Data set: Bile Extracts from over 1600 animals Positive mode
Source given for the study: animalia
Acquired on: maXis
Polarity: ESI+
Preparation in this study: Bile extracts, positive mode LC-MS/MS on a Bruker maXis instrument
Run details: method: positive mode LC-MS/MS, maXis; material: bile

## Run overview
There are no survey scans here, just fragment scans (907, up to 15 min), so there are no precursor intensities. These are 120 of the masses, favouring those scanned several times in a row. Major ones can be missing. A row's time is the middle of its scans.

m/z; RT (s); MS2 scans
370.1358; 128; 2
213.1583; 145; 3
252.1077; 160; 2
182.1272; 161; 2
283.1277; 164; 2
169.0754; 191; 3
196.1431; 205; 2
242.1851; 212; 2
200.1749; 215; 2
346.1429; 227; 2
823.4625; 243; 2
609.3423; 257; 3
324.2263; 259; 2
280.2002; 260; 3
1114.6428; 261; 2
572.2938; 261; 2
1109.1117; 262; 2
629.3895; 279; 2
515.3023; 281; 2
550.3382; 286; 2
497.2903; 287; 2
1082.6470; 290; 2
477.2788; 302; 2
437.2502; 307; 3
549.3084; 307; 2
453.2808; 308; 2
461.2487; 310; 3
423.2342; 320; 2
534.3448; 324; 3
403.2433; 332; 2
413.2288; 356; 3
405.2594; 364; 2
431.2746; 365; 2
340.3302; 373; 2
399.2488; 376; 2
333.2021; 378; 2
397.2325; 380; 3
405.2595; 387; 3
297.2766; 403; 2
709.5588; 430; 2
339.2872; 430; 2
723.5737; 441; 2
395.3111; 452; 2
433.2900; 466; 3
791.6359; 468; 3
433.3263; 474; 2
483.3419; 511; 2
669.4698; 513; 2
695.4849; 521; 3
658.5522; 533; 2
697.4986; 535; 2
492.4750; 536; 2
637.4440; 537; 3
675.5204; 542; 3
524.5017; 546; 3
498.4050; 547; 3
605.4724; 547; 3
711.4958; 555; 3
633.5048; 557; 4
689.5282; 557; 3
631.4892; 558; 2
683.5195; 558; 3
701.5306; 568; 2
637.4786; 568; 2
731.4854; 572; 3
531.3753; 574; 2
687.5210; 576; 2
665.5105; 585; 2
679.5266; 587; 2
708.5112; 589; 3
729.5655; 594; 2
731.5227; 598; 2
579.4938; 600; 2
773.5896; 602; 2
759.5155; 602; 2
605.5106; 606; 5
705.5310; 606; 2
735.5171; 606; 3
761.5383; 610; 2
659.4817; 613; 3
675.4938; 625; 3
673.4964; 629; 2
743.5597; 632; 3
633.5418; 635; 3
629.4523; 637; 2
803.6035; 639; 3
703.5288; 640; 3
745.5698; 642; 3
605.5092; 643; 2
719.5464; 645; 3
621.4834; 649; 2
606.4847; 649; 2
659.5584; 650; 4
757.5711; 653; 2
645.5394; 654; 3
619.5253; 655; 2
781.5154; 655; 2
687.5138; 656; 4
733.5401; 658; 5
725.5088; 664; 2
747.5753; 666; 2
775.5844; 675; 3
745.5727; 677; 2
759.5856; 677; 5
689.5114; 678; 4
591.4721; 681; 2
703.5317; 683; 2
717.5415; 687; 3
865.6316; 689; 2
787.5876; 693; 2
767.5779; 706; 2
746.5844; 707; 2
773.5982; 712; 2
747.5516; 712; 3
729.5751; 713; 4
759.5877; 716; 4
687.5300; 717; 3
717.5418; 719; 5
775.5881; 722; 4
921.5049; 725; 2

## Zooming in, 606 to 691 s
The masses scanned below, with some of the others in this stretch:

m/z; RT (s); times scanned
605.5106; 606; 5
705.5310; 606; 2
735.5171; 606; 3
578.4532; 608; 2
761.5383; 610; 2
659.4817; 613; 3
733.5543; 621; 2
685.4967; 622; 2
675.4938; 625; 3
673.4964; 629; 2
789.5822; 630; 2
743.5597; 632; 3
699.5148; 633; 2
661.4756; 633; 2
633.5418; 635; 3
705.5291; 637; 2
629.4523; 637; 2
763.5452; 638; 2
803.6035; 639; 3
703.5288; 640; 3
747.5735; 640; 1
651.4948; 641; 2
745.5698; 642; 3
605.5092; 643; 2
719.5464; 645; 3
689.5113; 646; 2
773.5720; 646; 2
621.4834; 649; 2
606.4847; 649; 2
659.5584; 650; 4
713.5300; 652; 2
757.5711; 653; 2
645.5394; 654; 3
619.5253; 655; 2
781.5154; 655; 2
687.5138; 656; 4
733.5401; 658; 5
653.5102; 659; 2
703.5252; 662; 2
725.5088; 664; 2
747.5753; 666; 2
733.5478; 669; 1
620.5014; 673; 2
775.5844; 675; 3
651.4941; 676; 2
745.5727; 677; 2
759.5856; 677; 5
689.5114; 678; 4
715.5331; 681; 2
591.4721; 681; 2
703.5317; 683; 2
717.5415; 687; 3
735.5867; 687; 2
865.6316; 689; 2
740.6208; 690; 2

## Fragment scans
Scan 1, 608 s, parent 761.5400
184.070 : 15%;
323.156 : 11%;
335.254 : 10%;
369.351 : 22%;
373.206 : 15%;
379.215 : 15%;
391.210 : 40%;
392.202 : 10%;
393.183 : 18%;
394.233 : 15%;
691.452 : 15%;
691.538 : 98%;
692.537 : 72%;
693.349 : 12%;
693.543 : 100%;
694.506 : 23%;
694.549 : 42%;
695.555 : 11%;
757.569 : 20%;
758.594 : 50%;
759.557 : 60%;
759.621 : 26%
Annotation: A weak lead: PC 32:3;O, C40H74NO9P, [M+NH4]+. Confidence 0.56.
Peak assignments:
- 694.506 = C36H73NO9P+ loss of C4H5N
- 691.538 = C37H76N2O7P+ loss of C3H2O2
- 369.351 = C27H45+
- 335.254 = C16H35N2O5+

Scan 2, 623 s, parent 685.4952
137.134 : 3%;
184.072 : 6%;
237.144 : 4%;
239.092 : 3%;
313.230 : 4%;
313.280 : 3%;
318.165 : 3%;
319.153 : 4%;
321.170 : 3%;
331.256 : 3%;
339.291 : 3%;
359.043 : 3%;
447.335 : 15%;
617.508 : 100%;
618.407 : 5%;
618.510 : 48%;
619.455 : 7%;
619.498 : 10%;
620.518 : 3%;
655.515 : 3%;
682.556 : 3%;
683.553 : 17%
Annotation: Likely siloxane background ion. A better scan would help confirm this. Confidence 0.93.

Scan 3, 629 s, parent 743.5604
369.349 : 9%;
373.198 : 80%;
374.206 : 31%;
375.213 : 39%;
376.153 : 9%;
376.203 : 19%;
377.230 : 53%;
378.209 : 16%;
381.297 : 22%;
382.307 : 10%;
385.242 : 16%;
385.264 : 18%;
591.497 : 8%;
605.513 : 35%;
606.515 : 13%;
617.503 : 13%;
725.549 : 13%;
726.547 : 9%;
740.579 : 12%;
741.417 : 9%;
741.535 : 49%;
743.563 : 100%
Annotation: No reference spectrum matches. No formula scored well. Neutral losses: H2O to 725.549.

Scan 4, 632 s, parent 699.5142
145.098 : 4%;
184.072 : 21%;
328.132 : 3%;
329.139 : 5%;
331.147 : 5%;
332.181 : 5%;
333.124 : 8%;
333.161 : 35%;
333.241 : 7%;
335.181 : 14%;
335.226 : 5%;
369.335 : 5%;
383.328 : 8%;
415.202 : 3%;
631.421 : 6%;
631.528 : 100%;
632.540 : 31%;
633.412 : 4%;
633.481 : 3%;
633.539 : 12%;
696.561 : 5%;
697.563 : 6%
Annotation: Likely inorganic or metal-containing ion. A better scan would help confirm this. Confidence 0.60.

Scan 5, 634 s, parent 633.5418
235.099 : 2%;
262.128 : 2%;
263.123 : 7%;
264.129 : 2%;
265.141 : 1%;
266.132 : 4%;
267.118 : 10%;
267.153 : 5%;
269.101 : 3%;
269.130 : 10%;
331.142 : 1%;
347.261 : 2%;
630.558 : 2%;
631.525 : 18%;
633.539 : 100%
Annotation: Tentative composition C40H73O5+. This ion alone may not settle the call.

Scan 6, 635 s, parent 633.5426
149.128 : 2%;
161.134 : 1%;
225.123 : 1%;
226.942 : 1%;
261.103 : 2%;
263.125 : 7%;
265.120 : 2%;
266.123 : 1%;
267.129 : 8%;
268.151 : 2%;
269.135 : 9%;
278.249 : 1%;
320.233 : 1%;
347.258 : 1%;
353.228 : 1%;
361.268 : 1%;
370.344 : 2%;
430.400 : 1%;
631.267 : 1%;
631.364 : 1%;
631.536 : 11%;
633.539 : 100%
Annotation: Tentative composition C40H73O5+. This ion alone may not settle the call.

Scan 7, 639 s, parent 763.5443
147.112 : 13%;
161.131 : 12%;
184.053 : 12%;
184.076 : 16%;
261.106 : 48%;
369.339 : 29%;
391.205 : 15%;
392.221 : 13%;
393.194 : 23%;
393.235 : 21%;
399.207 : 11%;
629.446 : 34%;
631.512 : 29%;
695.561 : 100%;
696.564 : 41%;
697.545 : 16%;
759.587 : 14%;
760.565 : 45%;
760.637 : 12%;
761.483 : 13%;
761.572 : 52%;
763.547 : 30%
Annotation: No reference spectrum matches. No formula scored well. Small ions: 147.112 C6H15N2O2+.

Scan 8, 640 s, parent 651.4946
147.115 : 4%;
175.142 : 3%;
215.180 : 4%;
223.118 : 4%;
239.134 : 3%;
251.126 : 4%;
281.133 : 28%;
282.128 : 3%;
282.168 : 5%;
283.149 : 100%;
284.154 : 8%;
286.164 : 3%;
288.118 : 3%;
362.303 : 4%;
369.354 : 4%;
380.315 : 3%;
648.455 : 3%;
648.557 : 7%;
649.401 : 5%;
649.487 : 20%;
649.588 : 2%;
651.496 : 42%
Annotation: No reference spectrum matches. Formula candidates: C34H71N2O7S+ 0.08.

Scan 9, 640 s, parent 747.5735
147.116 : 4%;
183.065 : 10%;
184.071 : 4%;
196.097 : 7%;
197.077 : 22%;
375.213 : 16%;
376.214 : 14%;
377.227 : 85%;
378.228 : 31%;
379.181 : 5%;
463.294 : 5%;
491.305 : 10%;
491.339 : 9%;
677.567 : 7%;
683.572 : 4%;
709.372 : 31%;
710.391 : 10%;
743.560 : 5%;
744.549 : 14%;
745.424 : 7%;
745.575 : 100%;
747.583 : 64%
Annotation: Tentative composition C45H79O8+. This ion alone may not settle the call.

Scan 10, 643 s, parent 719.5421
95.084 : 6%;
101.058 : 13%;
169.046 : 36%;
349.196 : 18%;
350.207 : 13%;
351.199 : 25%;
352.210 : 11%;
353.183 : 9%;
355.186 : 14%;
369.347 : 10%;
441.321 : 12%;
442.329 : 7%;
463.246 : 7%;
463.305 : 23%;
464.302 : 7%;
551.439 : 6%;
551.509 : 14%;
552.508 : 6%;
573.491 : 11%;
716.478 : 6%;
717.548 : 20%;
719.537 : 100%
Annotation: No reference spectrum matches. No formula scored well.

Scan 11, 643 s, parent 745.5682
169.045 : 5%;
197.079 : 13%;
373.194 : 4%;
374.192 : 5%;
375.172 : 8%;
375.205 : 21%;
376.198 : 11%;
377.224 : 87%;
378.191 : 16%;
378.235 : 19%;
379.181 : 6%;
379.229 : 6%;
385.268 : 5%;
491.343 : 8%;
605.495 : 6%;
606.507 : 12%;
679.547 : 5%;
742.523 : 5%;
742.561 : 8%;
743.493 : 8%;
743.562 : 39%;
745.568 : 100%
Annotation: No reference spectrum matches. Formula candidates: C44H77N2O7+ 0.10.

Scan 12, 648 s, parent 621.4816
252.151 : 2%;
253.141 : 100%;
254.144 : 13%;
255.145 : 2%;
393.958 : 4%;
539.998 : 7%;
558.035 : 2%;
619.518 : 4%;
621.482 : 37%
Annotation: Likely formula C39H66O4 ([M+Na]+, ion C39H66NaO4+). A better scan would help confirm this. Confidence 0.74.
Structure candidates for C39H66O4 [M+Na]+, most likely first:
- CC(C)CCCC(C)C1CCC2C3CC=C4CC(OC(=O)CCCCCCCCCCC(=O)O)CCC4(C)C3CCC12C: 23%
- CCOC(=O)CCCCCCCCC(=O)OC1CCC2(C)C(=CCC3C2CCC2(C)C(C(C)CCCC(C)C)CCC32)C1: 13%
- CCC1CC(C)OC(CCCCC(=O)OC2CCC3(C)C(=CCC4C3CCC3(C)C(C(C)CCCC(C)C)CCC43)C2)O1: 5%
- none of these: 59%

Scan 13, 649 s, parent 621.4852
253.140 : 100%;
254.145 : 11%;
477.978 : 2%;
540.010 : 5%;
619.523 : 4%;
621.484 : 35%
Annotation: Tentatively CC(C)CCCC(C)C1CCC2C3CC=C4CC(OC(=O)CCCCCCCCCCC(=O)O)CCC4(C)C3CCC12C or a related isomer (C39H66O4, [M+Na]+). Confidence 0.51.
Peak assignments:
- 621.484 = precursor
- 253.140 = C12H22NaO4+
Structure candidates for C39H66O4 [M+Na]+, most likely first:
- CC(C)CCCC(C)C1CCC2C3CC=C4CC(OC(=O)CCCCCCCCCCC(=O)O)CCC4(C)C3CCC12C: 32%
- CCOC(=O)CCCCCCCCC(=O)OC1CCC2(C)C(=CCC3C2CCC2(C)C(C(C)CCCC(C)C)CCC32)C1: 18%
- CCC1CC(C)OC(CCCCC(=O)OC2CCC3(C)C(=CCC4C3CCC3(C)C(C(C)CCCC(C)C)CCC43)C2)O1: 7%
- none of these: 43%

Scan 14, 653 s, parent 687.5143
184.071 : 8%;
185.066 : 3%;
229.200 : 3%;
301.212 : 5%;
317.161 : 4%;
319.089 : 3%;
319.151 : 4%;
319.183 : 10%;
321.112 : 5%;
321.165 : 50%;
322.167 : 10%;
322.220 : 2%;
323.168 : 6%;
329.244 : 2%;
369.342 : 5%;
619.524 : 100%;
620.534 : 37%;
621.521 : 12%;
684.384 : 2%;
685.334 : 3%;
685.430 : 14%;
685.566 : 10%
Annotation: Likely inorganic or metal-containing ion. A better scan would help confirm this. Confidence 0.78.

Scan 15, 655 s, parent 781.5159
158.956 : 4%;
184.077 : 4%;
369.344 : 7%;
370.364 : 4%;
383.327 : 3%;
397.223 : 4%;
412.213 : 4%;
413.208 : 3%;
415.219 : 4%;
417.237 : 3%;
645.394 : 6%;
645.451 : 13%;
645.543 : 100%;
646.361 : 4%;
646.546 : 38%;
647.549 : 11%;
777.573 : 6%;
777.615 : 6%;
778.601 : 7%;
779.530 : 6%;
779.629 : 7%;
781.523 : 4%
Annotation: Tentative composition C42H79KO8P+. This ion alone may not settle the call. Confidence 0.83.
Peak assignments:
- 645.394 = C32H63KO8P+

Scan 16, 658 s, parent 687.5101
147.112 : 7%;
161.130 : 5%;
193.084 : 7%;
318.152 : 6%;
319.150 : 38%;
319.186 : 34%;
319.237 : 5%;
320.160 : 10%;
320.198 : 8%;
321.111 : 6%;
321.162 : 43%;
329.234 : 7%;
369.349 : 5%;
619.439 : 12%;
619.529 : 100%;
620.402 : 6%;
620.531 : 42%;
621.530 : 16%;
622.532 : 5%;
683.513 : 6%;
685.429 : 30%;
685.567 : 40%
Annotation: Likely inorganic or metal-containing ion. A better scan would help confirm this. Confidence 0.78.

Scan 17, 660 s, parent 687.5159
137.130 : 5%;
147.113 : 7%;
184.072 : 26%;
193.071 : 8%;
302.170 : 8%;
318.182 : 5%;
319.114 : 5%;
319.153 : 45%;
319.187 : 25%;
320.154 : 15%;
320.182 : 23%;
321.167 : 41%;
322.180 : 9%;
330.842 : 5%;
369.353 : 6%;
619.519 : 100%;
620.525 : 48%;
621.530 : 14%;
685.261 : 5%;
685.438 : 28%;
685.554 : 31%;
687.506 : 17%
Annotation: Likely inorganic or metal-containing ion. A better scan would help confirm this. Confidence 0.78.

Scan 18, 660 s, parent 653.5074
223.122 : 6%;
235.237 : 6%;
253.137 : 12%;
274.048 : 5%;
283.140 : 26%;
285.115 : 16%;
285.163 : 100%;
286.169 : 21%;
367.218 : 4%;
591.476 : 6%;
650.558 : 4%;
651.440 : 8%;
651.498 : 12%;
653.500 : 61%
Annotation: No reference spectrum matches. Formula candidates: C37H69N2O7+ 0.18.

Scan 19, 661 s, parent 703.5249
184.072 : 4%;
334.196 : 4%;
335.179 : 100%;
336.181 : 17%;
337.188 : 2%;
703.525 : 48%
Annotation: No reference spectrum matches. Formula candidates: C39H76O8P+ 0.35.

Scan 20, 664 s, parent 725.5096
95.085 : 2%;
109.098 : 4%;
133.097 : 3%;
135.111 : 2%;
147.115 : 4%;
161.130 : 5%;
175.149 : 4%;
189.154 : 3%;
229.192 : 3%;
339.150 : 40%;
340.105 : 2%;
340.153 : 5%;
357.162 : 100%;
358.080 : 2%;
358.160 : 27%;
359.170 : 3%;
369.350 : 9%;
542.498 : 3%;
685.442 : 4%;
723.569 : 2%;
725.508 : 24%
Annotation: Tentative composition C41H74O8P+. This ion alone may not settle the call. Confidence 0.66.
Peak assignments:
- 725.508 = precursor
- 369.350 = C27H45+
- 175.149 = C13H19+

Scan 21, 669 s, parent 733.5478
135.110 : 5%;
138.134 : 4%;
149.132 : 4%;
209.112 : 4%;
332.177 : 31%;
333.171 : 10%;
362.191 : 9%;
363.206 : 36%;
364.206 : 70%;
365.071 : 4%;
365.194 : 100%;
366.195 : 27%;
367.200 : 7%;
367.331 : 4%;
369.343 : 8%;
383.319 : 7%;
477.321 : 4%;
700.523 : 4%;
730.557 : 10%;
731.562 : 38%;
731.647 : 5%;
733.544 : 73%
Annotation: Tentative composition C39H78N2O8P+. This ion alone may not settle the call.

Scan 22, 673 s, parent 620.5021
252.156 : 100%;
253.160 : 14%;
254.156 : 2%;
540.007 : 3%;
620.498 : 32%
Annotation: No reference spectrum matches. Formula candidates: C34H70NO8+ 0.11.

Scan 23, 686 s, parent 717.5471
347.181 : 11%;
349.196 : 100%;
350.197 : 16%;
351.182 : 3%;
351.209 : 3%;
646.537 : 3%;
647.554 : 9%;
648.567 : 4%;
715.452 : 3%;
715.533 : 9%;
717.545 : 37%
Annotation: Tentative composition C45H74NaO5+.

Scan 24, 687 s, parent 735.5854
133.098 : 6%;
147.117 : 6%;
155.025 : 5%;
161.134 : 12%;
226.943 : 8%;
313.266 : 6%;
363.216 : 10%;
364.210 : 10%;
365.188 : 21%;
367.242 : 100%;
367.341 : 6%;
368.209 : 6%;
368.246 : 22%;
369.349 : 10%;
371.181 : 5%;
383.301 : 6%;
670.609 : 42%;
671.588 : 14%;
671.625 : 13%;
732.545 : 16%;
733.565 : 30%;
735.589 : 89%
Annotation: Tentative composition C46H80NaO5+. A better scan would help confirm this.

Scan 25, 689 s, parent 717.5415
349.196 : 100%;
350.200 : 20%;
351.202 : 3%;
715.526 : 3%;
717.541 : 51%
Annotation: Tentative composition C45H74NaO5+.

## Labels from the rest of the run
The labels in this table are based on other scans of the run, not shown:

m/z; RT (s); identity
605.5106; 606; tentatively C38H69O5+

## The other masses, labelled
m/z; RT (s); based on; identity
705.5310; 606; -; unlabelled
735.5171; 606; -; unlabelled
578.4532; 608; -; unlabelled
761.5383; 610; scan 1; tentatively PC 32:3;O, C40H74NO9P [M+NH4]+
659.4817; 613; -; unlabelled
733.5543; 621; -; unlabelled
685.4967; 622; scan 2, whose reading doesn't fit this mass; unlabelled
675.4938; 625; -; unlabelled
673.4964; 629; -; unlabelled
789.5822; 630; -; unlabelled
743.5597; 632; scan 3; unlabelled
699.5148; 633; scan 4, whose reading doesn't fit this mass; unlabelled
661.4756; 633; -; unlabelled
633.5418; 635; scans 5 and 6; tentatively C40H73O5+
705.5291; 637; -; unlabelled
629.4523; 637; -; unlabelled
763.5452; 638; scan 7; unlabelled
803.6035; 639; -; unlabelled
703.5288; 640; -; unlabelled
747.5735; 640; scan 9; tentatively C45H79O8+
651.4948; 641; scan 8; unlabelled
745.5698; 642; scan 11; unlabelled
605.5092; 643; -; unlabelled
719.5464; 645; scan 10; unlabelled
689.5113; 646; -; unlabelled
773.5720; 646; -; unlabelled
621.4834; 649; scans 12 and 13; tentatively CC(C)CCCC(C)C1CCC2C3CC=C4CC(OC(=O)CCCCCCCCCCC(=O)O)CCC4(C)C3CCC12C or an isomer, C39H66O4 [M+Na]+
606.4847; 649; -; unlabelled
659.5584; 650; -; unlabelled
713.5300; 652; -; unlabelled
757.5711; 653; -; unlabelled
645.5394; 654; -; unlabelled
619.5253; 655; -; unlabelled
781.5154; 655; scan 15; tentatively C42H79KO8P+
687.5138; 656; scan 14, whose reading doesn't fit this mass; unlabelled
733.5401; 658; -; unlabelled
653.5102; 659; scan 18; unlabelled
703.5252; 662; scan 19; unlabelled
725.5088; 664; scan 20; tentatively C41H74O8P+
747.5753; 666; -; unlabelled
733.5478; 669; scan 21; tentatively C39H78N2O8P+
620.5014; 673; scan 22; unlabelled
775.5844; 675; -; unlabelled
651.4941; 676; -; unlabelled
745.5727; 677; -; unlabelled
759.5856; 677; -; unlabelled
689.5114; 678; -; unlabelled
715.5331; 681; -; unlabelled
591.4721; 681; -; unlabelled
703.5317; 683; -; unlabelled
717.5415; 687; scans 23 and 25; tentatively C45H74NaO5+
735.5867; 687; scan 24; tentatively C46H80NaO5+
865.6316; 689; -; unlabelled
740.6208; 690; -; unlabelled